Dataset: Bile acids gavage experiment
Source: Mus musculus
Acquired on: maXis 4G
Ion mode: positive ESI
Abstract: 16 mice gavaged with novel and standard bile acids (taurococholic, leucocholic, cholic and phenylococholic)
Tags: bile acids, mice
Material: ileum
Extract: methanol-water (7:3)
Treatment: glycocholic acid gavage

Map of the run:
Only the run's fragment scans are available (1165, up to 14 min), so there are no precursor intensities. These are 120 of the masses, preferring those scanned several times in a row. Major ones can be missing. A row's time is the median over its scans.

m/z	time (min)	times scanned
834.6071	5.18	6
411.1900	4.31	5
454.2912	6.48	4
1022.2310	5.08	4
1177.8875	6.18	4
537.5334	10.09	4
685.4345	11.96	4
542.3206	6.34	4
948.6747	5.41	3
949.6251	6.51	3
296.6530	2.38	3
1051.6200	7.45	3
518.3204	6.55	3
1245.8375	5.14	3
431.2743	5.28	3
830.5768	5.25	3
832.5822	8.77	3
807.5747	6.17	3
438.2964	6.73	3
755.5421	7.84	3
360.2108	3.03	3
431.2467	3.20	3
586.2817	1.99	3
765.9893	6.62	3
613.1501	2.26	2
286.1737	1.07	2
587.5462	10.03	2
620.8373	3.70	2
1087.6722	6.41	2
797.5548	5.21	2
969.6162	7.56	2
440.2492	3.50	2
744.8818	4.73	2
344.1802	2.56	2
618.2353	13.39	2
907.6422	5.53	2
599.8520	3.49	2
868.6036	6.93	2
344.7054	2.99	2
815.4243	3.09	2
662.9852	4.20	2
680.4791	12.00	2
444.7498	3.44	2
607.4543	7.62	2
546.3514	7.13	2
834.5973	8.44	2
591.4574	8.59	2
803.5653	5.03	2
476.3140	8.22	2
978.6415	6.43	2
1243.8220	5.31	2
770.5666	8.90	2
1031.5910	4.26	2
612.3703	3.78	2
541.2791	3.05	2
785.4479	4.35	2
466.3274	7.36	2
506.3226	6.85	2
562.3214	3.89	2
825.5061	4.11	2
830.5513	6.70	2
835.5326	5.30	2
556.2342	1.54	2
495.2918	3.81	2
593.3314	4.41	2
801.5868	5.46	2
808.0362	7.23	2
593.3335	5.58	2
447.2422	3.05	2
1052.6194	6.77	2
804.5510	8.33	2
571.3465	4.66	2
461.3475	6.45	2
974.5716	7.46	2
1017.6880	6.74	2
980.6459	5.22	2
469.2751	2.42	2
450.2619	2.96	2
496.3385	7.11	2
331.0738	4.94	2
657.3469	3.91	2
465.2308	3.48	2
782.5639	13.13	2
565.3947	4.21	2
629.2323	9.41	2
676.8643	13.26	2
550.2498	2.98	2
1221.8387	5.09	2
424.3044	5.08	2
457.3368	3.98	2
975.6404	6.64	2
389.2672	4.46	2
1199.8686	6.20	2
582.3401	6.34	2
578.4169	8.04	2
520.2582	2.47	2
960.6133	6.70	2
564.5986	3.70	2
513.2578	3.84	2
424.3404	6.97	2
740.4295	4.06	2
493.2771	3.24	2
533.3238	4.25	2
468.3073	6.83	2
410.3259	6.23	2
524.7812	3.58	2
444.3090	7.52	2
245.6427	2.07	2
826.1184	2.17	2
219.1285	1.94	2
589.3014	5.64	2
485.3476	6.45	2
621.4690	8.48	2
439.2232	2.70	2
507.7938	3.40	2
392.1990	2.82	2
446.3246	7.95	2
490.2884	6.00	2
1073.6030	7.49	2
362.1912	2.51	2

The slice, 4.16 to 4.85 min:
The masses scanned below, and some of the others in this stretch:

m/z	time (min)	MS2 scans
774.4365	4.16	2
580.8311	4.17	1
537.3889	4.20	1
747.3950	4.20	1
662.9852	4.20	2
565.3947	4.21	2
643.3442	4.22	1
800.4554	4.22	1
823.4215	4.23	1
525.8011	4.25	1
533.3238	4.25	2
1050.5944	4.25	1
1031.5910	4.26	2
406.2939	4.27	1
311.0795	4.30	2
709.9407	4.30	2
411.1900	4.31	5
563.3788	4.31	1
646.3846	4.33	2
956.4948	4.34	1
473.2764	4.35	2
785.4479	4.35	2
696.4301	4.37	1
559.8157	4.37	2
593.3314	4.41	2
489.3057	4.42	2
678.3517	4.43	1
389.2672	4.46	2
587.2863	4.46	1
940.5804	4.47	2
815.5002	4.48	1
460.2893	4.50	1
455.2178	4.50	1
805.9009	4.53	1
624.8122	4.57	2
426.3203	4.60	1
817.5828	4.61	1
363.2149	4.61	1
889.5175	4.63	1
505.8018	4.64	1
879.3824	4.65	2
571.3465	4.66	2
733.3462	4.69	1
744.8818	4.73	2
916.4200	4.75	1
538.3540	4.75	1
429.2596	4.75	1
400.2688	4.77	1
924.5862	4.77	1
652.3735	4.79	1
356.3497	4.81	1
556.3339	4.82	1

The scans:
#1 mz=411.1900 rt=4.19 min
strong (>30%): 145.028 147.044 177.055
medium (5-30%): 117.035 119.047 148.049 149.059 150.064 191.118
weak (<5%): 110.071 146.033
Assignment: [M+H]+ of C23H26N2O5, probably COc1cc(C=CC(=O)NCCCCNC(=O)C=Cc2ccc(O)cc2)ccc1O. (p = 0.76). Class: Cinnamic acids and derivatives.
Assigned peaks:
  145.028 C9H5O2+
  147.044 C9H7O2+ coumaroyl acylium
  149.059 C9H9O2+
  177.055 C10H9O3+ feruloyl acylium
  191.118 C11H15N2O+
Structure candidates for C23H26N2O5 [M+H]+, most likely first:
  COc1cc(C=CC(=O)NCCCCNC(=O)C=Cc2ccc(O)cc2)ccc1O (0.76)
  something else (0.24)

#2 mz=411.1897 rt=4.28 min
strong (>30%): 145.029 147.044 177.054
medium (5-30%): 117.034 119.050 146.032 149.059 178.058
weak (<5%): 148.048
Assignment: [M+H]+ of C23H26N2O5, probably COc1cc(C=CC(=O)NCCCCNC(=O)C=Cc2ccc(O)cc2)ccc1O. (p = 0.79). Class: Cinnamic acids and derivatives.
Assigned peaks:
  117.034 C8H5O+
  119.050 C8H7O+ (*C=Cc1ccc(O)cc1)
  145.029 C9H5O2+
  147.044 C9H7O2+ coumaroyl acylium
  149.059 C9H9O2+
  177.054 C10H9O3+ feruloyl acylium
Structure candidates for C23H26N2O5 [M+H]+, most likely first:
  COc1cc(C=CC(=O)NCCCCNC(=O)C=Cc2ccc(O)cc2)ccc1O (0.79)
  something else (0.21)

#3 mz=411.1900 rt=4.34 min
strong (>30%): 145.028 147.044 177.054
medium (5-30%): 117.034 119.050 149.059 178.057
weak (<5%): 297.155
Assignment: [M+H]+ of C23H26N2O5, probably COc1cc(C=CC(=O)NCCCCNC(=O)C=Cc2ccc(O)cc2)ccc1O. (p = 0.76). Class: Cinnamic acids and derivatives.
Assigned peaks:
  117.034 C8H5O+
  119.050 C8H7O+ (*C=Cc1ccc(O)cc1)
  145.028 C9H5O2+
  147.044 C9H7O2+ coumaroyl acylium
  149.059 C9H9O2+
  177.054 C10H9O3+ feruloyl acylium
Structure candidates for C23H26N2O5 [M+H]+, most likely first:
  COc1cc(C=CC(=O)NCCCCNC(=O)C=Cc2ccc(O)cc2)ccc1O (0.76)
  something else (0.24)

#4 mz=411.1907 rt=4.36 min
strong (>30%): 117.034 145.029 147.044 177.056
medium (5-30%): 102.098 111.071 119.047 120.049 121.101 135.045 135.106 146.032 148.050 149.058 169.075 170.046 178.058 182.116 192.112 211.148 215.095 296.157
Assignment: [M+H]+ of C23H26N2O5, probably COc1cc(C=CC(=O)NCCCCNC(=O)C=Cc2ccc(O)cc2)ccc1O. (p = 0.75). Class: Cinnamic acids and derivatives.
Assigned peaks:
  117.034 C8H5O+
  121.101 C9H13+
  135.045 C8H7O2+
  145.029 C9H5O2+
  147.044 C9H7O2+ coumaroyl acylium
  169.075 C11H9N2+
  170.046 C7H8NO4+
  177.056 C10H9O3+ feruloyl acylium
  211.148 C16H19+
Structure candidates for C23H26N2O5 [M+H]+, most likely first:
  COc1cc(C=CC(=O)NCCCCNC(=O)C=Cc2ccc(O)cc2)ccc1O (0.75)
  something else (0.25)

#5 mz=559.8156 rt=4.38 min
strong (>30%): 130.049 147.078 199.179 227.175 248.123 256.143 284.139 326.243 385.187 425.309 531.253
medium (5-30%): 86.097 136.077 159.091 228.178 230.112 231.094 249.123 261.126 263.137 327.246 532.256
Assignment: By mass alone: 159.091 C10H11N2+, 130.049 C5H8NO3+, 86.097 C5H12N+.

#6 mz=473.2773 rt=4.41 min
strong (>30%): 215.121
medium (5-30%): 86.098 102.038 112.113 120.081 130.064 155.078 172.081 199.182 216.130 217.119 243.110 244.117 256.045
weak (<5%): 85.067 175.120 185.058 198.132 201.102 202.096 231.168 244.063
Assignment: By mass alone: 120.081 C8H10N+, 112.113 C7H14N+.

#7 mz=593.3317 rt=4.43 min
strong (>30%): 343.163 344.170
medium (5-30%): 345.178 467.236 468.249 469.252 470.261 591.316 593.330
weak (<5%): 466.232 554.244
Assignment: Likely formula C33H44N4O6 ([M+H]+, ion C33H45N4O6+). (p = 0.88). Class: Tetrapyrroles and derivatives.
Assigned peaks:
  344.170 C14H24N4O6+•
  345.178 C14H25N4O6+
  466.232 C26H32N3O5+
  468.249 C26H34N3O5+
  593.330 C33H45N4O6+ precursor
Structure candidates for C33H44N4O6 [M+H]+, most likely first:
  CCC1=C(C)C(=O)NC1CC1=NC(=Cc2[nH]c(CC3NC(=O)C(CC)C3C)c(C)c2CCC(=O)O)C(CCC(=O)O)=C1C (in silico) (0.12)
  CCC=C(C)C(Cc1[nH]c(C=C2N=C(CC3NC(=O)C(C)=C3CC)C(C)=C2CCC(=O)O)c(CCC(=O)O)c1C)NC=O (0.04)
  something else (0.84)

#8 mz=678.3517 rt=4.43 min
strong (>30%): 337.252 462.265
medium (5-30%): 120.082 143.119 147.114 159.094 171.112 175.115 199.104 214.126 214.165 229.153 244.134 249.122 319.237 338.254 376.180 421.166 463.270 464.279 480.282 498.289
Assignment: [M+H]+ of C32H55NO12S; a weak lead is CC(CCC(=O)NCCS(=O)(=O)O)C1CCC2C3C(O)CC4CC(OC5OC(CO)C(O)C(O)C5O)CCC4(C)C3CC(O)C12C or something close to it. (p = 0.51). Class: Steroids and steroid derivatives. This scan alone may not settle the call.
Assigned peaks:
  175.115 C9H19OS+
  214.126 C11H20NOS+
  244.134 C15H18NO2+
  337.252 C24H33O+
  464.279 C29H38NO4+
  480.282 C22H42NO10+
  498.289 C26H44NO6S+
Structure candidates for C32H55NO12S [M+H]+, most likely first:
  CC(CCC(=O)NCCS(=O)(=O)O)C1CCC2C3C(O)CC4CC(OC5OC(CO)C(O)C(O)C5O)CCC4(C)C3CC(O)C12C (0.31)
  something else (0.69)

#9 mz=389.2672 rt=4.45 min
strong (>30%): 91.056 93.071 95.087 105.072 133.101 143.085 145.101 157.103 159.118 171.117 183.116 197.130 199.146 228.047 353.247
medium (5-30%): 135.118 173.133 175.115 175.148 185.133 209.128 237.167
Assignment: The ion is C24H37O4+.

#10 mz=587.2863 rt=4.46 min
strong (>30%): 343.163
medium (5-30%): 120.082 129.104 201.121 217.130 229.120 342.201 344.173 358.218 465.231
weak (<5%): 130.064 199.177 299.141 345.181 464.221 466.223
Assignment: Ion formula probably C33H39N4O6+. (p = 0.54).
Assigned peaks:
  217.130 C8H17N4O3+
  229.120 C13H15N3O+•
  299.141 C17H19N2O3+
  342.201 C16H28N3O5+
  344.173 C19H24N2O4+•
  345.181 C19H25N2O4+
  358.218 C25H28NO+
  465.231 C29H29N4O2+
  466.223 C27H32NO6+
Structure candidates for C33H38N4O6 [M+H]+, most likely first:
  Phycourobilin, C=CC1=C(C)C(CC2=NC(=Cc3[nH]c(CC4NC(=O)C(C)=C4C=C)c(C)c3CCC(=O)O)C(CCC(=O)O)=C2C)NC1=O (0.13)
  something else (0.87)

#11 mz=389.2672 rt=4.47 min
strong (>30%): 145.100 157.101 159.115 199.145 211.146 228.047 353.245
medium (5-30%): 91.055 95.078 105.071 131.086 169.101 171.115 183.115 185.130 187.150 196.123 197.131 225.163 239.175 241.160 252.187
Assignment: The ion is C24H37O4+. This scan alone may not settle the call.

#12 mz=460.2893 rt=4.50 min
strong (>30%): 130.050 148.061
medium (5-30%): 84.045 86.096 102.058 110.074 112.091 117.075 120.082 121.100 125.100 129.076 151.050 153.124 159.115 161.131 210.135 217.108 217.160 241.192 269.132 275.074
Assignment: By mass alone: 130.050 C5H8NO3+, 86.096 C5H12N+, 84.045 C4H6NO+.

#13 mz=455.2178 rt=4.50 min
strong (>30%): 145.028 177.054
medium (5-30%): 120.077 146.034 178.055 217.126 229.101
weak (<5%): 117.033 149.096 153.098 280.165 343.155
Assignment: Ion formula probably C25H31N2O6+. This scan alone may not settle the call. (p = 0.67).
Assigned peaks:
  117.033 C8H5O+
  145.028 C9H5O2+
  149.096 C10H13O+
  177.054 C10H9O3+
  229.101 C18H13+
  343.155 C20H23O5+
Structure candidates for C25H30N2O6 [M+H]+, most likely first:
  COc1cc(C=CC(=O)NCCCCCNC(=O)C=Cc2ccc(O)c(OC)c2)ccc1O (in silico) (0.13)
  something else (0.87)

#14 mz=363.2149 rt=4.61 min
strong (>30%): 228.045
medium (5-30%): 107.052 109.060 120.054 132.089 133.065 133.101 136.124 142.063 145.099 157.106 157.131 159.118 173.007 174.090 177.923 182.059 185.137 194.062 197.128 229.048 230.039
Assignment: Ion formula probably C21H31O5+. Much of the strong signal is not assigned to this ion.

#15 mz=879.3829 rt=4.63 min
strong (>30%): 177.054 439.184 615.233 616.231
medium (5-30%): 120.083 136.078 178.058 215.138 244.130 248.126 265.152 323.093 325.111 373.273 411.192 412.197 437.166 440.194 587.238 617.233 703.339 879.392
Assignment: Likely formula C48H54N4O12 ([M+H]+, ion C48H55N4O12+). (p = 0.71).
Assigned peaks:
  215.138 C10H19N2O3+
  244.130 C10H18N3O4+
  373.273 C24H37O3+
  411.192 C23H27N2O5+
  412.197 C20H30NO8+

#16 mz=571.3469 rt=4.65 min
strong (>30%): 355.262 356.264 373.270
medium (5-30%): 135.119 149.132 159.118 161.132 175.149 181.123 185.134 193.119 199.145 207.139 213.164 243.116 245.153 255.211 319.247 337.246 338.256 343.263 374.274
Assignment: Likely formula C30H50O10 ([M+H]+, ion C30H51O10+). Much of the strong signal is not assigned to this ion.

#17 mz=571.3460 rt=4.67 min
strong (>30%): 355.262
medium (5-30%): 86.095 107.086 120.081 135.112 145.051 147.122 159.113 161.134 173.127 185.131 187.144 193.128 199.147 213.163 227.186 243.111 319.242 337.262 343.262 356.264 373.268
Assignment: The ion is C30H51O10+. Much of the strong signal is not assigned to this ion.

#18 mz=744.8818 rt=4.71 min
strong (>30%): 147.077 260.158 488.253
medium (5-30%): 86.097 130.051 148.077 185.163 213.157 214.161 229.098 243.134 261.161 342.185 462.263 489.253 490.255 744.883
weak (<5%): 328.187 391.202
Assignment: By mass alone: 130.051 C5H8NO3+, 86.097 C5H12N+.

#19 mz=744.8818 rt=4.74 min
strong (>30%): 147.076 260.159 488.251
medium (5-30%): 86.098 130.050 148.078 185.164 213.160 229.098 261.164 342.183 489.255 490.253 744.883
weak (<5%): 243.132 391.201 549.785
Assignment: By mass alone: 147.076 C5H11N2O3+, 130.050 C5H8NO3+.

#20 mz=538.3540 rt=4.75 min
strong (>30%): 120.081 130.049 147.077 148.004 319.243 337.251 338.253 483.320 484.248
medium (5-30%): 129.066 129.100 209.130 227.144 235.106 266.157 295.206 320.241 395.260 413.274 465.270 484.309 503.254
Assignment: By mass alone: 120.081 C8H10N+.

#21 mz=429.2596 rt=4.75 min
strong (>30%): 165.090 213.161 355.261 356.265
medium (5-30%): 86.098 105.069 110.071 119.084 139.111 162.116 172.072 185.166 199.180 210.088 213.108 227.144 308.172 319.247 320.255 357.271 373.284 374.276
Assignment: Precursor loses C2H2O3 to 355.261. By mass alone: 110.071 C5H8N3+.

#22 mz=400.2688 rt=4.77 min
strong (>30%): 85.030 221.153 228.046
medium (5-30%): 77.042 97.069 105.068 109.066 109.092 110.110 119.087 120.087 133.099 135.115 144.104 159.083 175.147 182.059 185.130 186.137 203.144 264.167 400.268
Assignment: By mass alone: 109.066 C7H9O+.

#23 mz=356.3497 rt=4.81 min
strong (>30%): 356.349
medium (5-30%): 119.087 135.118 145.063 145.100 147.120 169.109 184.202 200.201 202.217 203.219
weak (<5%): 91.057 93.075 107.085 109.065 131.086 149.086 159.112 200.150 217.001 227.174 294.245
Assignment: By mass alone: 145.100 C11H13+, 131.086 C10H11+, 107.085 C8H11+. Formula candidates: C22H46NO2+ 0.23.

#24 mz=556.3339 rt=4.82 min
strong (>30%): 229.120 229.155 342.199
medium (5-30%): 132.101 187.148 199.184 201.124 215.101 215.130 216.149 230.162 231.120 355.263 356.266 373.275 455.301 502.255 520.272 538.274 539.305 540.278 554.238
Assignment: Ion formula probably C26H46N5O8+. (p = 0.52).
Assigned peaks:
  187.148 C14H19+
  201.124 C9H17N2O3+
  216.149 C13H18N3+
  229.120 C13H15N3O+•
  229.155 C11H21N2O3+
  342.199 C11H28N5O7+
  356.266 C17H34N5O3+
  539.305 C26H43N4O8+ (loss of NH3)

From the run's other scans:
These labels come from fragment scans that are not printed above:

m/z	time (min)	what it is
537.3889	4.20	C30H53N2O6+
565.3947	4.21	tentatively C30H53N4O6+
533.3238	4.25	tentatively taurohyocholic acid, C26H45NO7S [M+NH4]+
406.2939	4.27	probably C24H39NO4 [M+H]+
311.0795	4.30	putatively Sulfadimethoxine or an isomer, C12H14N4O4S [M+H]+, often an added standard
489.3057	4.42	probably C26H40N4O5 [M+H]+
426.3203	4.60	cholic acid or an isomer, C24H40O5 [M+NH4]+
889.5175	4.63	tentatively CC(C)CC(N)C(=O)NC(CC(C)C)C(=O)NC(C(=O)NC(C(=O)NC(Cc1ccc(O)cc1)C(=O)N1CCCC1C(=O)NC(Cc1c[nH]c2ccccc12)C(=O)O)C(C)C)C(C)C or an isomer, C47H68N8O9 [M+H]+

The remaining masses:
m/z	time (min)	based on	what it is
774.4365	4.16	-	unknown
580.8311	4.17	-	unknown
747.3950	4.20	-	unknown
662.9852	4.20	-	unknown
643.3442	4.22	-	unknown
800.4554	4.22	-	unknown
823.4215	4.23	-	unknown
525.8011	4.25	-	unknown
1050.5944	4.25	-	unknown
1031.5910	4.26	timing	probably [2M+H]+ of the molecule that gives 533.3238 (tentatively taurohyocholic acid)
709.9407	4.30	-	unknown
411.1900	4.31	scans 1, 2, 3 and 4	likely COc1cc(C=CC(=O)NCCCCNC(=O)C=Cc2ccc(O)cc2)ccc1O, C23H26N2O5 [M+H]+
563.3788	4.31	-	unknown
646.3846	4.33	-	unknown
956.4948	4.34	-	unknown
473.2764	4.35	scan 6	unknown
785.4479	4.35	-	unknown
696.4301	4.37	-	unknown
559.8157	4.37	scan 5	unknown
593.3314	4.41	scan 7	probably C33H44N4O6 [M+H]+
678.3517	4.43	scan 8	tentatively CC(CCC(=O)NCCS(=O)(=O)O)C1CCC2C3C(O)CC4CC(OC5OC(CO)C(O)C(O)C5O)CCC4(C)C3CC(O)C12C or an isomer, C32H55NO12S [M+H]+
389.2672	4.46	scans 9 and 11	probably C24H37O4+
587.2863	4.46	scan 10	tentatively C33H39N4O6+
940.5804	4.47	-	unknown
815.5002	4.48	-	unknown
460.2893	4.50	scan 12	unknown
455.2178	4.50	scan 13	tentatively C25H31N2O6+
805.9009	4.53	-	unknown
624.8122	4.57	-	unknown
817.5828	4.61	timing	probably [2M+H]+ of the molecule that gives 426.3203 (cholic acid or an isomer)
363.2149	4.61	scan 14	tentatively C21H31O5+ (the spectrum may be mixed)
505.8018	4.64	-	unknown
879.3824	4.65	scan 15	probably C48H54N4O12 [M+H]+
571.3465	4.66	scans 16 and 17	probably C30H50O10 [M+H]+ (the spectrum may be mixed)
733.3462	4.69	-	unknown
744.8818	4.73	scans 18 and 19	unknown
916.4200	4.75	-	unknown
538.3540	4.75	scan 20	unknown
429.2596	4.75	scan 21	unknown
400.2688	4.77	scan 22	unknown
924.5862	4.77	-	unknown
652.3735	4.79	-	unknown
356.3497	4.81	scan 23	unknown
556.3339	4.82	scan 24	tentatively C26H46N5O8+

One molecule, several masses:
- At 4.25 min, 2 masses probably come from one molecule, tentatively taurohyocholic acid (C26H45NO7S): 533.3238 [M+NH4]+ and 1031.5910 [2M+H]+.
- At 4.60 min, 2 masses probably come from one molecule, cholic acid or an isomer (C24H40O5): 426.3203 [M+NH4]+ and 817.5828 [2M+H]+.